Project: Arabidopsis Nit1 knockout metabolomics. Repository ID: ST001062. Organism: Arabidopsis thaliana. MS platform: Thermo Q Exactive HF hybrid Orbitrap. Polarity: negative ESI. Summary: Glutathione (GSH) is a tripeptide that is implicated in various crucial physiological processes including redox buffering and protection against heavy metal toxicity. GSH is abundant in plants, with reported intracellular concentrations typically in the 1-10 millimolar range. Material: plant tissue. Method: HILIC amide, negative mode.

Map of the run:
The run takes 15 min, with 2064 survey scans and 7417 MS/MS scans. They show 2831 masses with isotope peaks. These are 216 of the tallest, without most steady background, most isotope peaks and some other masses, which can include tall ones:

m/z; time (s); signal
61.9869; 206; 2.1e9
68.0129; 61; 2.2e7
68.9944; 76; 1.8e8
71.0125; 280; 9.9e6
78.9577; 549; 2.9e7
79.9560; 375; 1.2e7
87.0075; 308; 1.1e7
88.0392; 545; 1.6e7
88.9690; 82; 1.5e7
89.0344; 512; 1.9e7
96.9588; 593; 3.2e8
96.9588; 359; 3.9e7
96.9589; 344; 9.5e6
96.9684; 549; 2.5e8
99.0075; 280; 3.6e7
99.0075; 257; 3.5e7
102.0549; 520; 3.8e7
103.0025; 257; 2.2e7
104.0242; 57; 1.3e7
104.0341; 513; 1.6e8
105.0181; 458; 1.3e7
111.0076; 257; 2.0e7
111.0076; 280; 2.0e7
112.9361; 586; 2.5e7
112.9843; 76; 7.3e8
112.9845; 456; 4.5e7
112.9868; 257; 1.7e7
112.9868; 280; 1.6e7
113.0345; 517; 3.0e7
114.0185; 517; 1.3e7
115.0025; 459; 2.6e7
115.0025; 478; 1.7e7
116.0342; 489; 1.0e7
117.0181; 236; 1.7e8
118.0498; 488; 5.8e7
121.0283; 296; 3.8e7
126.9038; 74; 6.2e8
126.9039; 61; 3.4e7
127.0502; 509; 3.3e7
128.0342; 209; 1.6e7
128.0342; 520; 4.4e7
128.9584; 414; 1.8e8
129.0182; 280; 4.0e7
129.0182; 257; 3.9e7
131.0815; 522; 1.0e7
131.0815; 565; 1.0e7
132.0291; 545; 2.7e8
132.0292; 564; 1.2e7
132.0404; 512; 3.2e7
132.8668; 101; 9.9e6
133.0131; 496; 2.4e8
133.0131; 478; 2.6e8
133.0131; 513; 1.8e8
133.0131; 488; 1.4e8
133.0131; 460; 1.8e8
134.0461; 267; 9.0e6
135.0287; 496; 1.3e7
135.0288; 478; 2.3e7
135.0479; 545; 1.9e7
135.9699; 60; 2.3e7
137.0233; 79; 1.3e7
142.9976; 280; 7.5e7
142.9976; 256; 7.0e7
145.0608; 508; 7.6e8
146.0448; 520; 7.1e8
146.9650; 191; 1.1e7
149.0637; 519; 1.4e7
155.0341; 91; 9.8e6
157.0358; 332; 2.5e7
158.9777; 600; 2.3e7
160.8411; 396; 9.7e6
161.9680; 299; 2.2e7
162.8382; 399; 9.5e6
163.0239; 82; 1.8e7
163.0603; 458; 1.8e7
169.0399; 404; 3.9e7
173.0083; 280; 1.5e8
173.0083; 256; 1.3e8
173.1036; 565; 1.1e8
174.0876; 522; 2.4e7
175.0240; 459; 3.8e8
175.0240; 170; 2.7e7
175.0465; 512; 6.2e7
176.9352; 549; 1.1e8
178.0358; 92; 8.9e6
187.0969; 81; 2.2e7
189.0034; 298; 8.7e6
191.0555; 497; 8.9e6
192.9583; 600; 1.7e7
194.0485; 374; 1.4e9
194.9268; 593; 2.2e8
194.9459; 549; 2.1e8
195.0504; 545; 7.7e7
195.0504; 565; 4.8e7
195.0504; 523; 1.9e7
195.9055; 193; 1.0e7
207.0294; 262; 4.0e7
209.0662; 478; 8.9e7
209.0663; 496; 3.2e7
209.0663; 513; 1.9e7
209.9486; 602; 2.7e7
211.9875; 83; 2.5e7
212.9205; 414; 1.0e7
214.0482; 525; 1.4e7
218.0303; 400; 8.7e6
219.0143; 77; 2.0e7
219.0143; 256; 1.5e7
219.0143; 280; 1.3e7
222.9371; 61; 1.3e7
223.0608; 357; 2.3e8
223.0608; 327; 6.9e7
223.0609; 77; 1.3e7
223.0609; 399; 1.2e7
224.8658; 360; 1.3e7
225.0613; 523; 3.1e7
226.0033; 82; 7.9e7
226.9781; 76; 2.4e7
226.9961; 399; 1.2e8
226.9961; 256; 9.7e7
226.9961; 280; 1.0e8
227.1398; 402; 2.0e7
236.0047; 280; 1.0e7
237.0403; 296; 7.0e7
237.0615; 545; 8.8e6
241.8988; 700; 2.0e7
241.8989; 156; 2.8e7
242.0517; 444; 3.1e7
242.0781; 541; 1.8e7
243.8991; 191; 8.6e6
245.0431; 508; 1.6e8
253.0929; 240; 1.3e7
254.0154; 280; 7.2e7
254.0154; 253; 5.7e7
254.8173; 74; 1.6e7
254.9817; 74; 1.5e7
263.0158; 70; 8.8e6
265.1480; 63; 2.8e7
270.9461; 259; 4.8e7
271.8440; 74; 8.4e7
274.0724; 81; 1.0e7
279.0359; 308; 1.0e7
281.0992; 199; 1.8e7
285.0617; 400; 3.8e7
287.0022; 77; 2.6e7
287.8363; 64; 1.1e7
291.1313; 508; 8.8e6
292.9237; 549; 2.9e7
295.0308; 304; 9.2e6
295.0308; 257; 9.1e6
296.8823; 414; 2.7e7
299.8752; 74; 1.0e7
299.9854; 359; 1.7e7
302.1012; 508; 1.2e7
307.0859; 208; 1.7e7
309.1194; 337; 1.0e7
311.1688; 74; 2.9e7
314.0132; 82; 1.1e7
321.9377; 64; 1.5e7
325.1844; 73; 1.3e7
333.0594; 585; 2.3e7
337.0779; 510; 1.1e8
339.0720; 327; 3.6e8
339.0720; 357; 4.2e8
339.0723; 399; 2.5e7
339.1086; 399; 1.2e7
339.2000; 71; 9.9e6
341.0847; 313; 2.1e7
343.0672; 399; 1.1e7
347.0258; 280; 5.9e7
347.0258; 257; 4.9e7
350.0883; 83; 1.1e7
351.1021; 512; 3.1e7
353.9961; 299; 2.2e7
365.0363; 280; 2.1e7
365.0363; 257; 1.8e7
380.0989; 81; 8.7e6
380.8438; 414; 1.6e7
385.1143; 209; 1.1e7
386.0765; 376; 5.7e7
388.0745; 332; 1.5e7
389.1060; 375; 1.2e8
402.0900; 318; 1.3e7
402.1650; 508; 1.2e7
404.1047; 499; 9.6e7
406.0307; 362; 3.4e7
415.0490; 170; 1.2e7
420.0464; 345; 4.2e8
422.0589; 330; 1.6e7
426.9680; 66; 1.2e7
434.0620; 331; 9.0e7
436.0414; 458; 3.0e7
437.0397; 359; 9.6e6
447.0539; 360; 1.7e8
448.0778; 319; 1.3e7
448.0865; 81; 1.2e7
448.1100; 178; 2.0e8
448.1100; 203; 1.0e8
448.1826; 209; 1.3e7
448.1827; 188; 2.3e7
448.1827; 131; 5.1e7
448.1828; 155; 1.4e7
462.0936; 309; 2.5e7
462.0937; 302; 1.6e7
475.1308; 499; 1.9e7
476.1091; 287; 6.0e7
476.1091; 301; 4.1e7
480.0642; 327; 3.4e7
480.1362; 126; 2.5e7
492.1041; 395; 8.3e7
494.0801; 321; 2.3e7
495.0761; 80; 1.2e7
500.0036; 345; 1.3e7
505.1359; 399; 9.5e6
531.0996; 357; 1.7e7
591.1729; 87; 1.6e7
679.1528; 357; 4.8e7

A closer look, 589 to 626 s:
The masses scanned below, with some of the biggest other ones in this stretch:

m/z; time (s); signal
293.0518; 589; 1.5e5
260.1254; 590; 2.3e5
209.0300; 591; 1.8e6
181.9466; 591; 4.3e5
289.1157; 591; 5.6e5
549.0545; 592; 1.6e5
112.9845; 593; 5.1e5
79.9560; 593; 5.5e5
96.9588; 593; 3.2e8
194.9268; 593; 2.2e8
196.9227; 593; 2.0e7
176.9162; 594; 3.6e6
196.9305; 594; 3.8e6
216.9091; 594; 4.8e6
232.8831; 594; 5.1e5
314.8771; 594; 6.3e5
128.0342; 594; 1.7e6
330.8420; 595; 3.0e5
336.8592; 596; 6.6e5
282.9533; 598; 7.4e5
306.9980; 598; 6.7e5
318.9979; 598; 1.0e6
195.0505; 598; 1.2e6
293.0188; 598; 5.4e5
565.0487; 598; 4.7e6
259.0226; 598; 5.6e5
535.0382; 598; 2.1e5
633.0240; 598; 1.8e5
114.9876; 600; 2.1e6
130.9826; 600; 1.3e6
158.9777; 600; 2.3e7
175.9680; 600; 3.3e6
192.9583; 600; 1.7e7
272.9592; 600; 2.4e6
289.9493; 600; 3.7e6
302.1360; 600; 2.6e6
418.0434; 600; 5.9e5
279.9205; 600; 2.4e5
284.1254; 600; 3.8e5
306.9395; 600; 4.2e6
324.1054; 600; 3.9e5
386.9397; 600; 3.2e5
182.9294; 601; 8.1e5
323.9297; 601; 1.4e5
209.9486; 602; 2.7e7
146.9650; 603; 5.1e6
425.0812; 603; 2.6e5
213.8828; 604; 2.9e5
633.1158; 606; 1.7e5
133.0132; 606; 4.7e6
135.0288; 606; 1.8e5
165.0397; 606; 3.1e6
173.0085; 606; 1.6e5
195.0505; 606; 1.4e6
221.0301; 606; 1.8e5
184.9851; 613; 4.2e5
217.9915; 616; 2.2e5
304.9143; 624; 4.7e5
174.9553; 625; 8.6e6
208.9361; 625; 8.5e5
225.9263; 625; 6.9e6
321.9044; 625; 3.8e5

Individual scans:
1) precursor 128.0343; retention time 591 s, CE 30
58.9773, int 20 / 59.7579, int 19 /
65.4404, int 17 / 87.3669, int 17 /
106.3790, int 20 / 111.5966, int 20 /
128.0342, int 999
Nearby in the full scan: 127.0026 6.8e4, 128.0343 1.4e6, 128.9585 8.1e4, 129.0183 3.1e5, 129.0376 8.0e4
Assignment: The ion is C5H6NO3-. This scan alone may not settle the call.

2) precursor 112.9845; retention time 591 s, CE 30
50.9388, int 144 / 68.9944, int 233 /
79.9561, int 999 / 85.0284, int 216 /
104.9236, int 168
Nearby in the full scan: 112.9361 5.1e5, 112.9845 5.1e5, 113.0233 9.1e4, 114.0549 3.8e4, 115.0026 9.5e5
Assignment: Formula: undetermined. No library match. The spectrum may be mixed.

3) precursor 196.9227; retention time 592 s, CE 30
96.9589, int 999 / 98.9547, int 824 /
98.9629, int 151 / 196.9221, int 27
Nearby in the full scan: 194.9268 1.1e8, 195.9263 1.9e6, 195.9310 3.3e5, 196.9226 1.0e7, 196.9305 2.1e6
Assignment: Reads as inorganic or metal-containing ion. (p = 0.80)

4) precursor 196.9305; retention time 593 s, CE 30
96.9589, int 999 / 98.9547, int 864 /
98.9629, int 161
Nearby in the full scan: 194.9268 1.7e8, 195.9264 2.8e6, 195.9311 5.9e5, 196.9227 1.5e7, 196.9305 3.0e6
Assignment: Reads as inorganic or metal-containing ion. (p = 0.80) The spectrum may be mixed.

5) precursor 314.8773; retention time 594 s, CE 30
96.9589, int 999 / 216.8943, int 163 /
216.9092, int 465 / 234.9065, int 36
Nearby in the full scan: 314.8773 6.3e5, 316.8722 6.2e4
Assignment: Reads as inorganic or metal-containing ion. (p = 0.80)

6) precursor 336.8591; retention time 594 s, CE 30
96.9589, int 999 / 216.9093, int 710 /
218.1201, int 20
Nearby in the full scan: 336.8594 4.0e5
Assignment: Reads as inorganic or metal-containing ion. This scan alone may not settle the call. (p = 0.78)

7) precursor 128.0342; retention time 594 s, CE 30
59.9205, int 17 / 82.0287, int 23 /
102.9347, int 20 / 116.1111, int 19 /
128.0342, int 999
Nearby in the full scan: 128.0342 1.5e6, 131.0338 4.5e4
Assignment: Losses from the precursor: CH2O2 to 82.0287. The ion is C5H6NO3-. This scan alone may not settle the call.

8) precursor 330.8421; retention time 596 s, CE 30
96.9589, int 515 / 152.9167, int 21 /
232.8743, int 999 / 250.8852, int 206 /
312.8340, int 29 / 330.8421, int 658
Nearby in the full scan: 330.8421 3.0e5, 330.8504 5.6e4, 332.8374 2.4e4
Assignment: Reads as inorganic or metal-containing ion. (p = 0.80)

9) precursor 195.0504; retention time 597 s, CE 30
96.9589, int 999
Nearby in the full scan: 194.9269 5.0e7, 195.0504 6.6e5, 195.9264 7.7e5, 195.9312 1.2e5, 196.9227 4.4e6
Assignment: The ion is C6H11O7-. This scan alone may not settle the call. Some main peaks are unassigned, so the spectrum may be mixed. The spectrum may be mixed.

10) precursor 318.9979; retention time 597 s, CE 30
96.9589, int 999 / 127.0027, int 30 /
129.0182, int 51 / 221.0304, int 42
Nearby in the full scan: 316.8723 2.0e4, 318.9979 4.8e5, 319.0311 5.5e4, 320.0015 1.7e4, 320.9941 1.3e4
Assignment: Likely formula C7H12O12S ([M-H]-, ion C7H11O12S-). (p = 0.81). Class: Organooxygen compounds.
Structure candidates for C7H12O12S [M-H]-, most likely first: 0.09 O=C(O)C(O)C(O)C(O)C(OS(=O)(=O)O)C(O)C(=O)O (in silico); 0.06 O=C(O)C(O)C(O)C(OS(=O)(=O)O)C(O)C(O)C(=O)O (in silico); 0.85 not listed

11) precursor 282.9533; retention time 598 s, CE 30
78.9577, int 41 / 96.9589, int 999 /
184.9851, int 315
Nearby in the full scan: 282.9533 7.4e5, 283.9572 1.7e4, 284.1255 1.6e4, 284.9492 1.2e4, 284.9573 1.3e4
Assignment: Reads as inorganic or metal-containing ion. (p = 0.80)

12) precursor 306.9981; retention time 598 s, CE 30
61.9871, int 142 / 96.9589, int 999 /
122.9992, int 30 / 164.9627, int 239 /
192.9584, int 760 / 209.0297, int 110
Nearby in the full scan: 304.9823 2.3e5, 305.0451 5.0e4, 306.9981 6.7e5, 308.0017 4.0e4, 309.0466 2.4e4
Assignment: Reads as inorganic or metal-containing ion. (p = 0.80)

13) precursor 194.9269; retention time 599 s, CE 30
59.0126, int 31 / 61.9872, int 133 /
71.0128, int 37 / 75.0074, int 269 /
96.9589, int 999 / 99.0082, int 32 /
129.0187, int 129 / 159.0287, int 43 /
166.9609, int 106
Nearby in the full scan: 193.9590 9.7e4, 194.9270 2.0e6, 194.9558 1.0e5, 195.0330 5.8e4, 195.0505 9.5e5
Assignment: Reads as inorganic or metal-containing ion. This scan alone may not settle the call. (p = 0.78)

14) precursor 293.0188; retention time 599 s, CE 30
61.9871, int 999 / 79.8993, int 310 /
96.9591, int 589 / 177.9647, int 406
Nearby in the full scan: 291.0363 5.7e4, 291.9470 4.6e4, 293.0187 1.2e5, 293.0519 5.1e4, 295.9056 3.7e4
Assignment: Reads as inorganic or metal-containing ion. (p = 0.65)

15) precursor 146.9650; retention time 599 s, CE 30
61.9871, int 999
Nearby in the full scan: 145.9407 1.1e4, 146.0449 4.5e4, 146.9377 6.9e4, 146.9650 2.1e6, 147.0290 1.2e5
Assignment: Reads as inorganic or metal-containing ion. This scan alone may not settle the call. (p = 0.74)

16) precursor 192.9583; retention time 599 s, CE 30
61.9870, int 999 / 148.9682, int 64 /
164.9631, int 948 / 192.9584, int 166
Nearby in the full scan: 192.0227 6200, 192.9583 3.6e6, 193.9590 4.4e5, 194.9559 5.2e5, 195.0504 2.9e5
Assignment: Reads as inorganic or metal-containing ion. This scan alone may not settle the call. (p = 0.78)

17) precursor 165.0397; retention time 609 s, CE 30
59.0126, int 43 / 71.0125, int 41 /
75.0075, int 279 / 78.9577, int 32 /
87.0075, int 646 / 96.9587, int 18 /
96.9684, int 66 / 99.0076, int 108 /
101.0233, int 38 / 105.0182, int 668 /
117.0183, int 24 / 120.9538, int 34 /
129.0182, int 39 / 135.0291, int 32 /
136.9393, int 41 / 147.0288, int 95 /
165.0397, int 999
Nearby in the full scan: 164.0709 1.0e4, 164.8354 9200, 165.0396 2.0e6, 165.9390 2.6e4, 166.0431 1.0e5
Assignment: Fragment formulas: 105.0182 C3H5O4-, 87.0075 C3H3O3-, 75.0075 C2H3O3-. Best ion formula, uncertain: C5H9O6-. (p = 0.87)

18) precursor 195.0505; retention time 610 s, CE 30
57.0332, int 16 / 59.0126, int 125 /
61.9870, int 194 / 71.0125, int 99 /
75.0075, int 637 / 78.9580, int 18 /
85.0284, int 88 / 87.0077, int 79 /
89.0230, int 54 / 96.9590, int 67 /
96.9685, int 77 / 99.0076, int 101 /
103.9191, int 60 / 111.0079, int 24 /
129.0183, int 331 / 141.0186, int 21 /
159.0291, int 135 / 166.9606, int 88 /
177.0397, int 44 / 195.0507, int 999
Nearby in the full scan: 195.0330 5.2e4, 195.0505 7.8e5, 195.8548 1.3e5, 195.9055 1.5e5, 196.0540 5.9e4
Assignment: Peaks explained: 159.0291 C6H7O5-, 129.0183 C5H5O4-, 75.0075 C2H3O3-. The ion is C6H11O7-. (p = 1.00) Class: Organooxygen compounds.

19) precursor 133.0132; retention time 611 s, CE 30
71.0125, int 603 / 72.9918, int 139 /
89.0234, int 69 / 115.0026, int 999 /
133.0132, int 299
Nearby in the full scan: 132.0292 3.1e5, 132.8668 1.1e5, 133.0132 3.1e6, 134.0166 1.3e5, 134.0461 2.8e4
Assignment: Peaks explained: 115.0026 C4H3O4-, 89.0234 C3H5O3-, 72.9918 C2HO3-, 71.0125 C3H3O2-. The ion is C4H5O5-. (p = 0.92)

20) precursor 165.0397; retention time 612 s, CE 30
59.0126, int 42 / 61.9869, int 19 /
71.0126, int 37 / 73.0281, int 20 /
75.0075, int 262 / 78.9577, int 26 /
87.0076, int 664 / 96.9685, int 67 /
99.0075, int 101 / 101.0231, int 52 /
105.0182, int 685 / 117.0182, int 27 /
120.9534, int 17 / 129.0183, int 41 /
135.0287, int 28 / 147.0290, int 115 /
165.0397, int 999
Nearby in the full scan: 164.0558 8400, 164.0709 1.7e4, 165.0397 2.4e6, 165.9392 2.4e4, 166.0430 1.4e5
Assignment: Fragments: 147.0290 C5H7O5-, 105.0182 C3H5O4-, 101.0231 C4H5O3-, 99.0075 C4H3O3-, 87.0076 C3H3O3-, 75.0075 C2H3O3-. The ion is C5H9O6-. (p = 1.00) Class: Organooxygen compounds.

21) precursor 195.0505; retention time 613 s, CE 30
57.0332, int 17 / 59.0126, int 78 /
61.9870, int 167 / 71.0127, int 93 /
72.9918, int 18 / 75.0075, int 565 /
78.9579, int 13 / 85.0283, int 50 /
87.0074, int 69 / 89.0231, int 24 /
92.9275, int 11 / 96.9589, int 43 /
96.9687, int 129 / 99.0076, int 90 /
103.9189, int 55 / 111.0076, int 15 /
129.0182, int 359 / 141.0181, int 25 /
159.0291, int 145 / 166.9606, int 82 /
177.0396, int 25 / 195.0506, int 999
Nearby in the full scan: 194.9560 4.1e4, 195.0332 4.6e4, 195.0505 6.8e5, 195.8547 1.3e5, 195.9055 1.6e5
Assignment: The ion is C6H11O7-. (p = 1.00)

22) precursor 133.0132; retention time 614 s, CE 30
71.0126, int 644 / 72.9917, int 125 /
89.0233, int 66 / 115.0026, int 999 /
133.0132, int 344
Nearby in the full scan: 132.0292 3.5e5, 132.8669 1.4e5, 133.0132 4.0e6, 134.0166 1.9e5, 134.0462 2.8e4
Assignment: Assigned ions: 115.0026 C4H3O4-, 71.0126 C3H3O2-. The ion is C4H5O5-. (p = 0.92)

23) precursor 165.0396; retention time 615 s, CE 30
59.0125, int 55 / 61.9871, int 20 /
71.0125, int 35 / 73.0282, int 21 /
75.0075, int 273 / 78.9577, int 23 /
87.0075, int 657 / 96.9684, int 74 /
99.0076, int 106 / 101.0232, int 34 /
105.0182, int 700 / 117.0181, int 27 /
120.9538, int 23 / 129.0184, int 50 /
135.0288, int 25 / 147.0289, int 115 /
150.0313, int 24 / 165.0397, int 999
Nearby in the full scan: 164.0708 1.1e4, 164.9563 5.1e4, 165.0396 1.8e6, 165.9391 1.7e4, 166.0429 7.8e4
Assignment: Assigned ions: 147.0289 C5H7O5-, 105.0182 C3H5O4-, 87.0075 C3H3O3-, 75.0075 C2H3O3-. The ion is C5H9O6-. (p = 1.00)

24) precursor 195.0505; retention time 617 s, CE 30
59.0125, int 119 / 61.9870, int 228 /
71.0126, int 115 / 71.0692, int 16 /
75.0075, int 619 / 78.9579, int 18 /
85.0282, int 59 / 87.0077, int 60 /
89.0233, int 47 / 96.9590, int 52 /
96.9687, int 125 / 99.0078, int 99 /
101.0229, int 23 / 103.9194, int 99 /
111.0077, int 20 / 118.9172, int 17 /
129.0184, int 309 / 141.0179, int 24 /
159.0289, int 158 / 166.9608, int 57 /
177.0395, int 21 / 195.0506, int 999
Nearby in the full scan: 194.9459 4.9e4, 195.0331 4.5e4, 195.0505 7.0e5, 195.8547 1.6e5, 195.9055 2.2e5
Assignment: Assigned ions: 129.0184 C5H5O4-, 75.0075 C2H3O3-. The ion is C6H11O7-. (p = 1.00)

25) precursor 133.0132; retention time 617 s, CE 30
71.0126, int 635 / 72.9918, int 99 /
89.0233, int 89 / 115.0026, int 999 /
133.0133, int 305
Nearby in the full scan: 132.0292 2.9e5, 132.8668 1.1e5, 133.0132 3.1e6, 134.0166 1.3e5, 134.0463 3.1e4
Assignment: Fragments: 115.0026 C4H3O4-, 71.0126 C3H3O2-. The ion is C4H5O5-. (p = 0.92)

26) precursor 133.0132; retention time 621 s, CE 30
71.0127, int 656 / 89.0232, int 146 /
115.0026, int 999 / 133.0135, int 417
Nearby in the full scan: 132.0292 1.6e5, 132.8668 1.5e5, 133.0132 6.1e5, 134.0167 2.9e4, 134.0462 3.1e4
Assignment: Peaks explained: 115.0026 C4H3O4-, 71.0127 C3H3O2-. The ion is C4H5O5-. (p = 0.92)

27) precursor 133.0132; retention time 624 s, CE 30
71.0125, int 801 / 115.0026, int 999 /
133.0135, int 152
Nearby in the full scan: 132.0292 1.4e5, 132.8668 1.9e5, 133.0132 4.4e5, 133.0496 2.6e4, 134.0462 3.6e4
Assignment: Peaks explained: 115.0026 C4H3O4-, 71.0125 C3H3O2-. The ion is C4H5O5-. (p = 0.92)

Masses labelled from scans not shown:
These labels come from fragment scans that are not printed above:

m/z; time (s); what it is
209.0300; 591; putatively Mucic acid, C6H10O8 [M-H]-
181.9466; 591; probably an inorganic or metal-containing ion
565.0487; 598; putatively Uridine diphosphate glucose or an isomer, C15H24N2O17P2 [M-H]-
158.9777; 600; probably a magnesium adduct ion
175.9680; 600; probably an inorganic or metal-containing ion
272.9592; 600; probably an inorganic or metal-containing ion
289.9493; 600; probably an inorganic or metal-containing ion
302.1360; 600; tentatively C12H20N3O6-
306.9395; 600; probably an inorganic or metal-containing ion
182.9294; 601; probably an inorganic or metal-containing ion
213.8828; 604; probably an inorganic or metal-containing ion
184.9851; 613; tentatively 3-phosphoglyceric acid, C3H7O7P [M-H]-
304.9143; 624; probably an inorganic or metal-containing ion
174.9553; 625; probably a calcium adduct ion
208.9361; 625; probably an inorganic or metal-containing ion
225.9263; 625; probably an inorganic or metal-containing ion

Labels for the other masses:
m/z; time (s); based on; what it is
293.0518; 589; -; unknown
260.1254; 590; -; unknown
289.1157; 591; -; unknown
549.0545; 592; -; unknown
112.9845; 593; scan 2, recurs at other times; unknown (perhaps background, or a peak's tail)
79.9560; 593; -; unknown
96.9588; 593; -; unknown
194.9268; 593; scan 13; probably an inorganic or metal-containing ion
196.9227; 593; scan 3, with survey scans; probably an isotope peak of 194.9268
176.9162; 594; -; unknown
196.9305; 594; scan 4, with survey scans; probably an isotope peak of 194.9268
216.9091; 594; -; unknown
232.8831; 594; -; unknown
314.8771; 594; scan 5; probably an inorganic or metal-containing ion
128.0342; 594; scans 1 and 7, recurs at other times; probably C5H6NO3- (perhaps background, or a peak's tail)
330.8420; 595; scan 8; probably an inorganic or metal-containing ion
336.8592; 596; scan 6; probably an inorganic or metal-containing ion
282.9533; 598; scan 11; probably an inorganic or metal-containing ion
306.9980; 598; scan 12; probably an inorganic or metal-containing ion
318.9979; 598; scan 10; probably C7H12O12S [M-H]-
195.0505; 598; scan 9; probably C6H11O7- (the spectrum may be mixed)
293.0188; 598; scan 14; probably an inorganic or metal-containing ion
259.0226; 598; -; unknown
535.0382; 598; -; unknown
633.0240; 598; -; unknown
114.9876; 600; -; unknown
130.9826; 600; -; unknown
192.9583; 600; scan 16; probably an inorganic or metal-containing ion
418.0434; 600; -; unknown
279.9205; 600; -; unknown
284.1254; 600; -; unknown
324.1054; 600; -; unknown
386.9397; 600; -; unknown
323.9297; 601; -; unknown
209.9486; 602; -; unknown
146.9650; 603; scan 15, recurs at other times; probably an inorganic or metal-containing ion (perhaps background, or a peak's tail)
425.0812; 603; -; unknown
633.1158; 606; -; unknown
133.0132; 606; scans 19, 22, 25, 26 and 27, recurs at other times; C4H5O5- (perhaps background, or a peak's tail)
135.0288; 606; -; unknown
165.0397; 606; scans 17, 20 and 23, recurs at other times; tentatively C5H9O6- (perhaps background, or a peak's tail)
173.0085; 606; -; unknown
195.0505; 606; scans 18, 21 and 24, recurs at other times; C6H11O7- (perhaps background, or a peak's tail)
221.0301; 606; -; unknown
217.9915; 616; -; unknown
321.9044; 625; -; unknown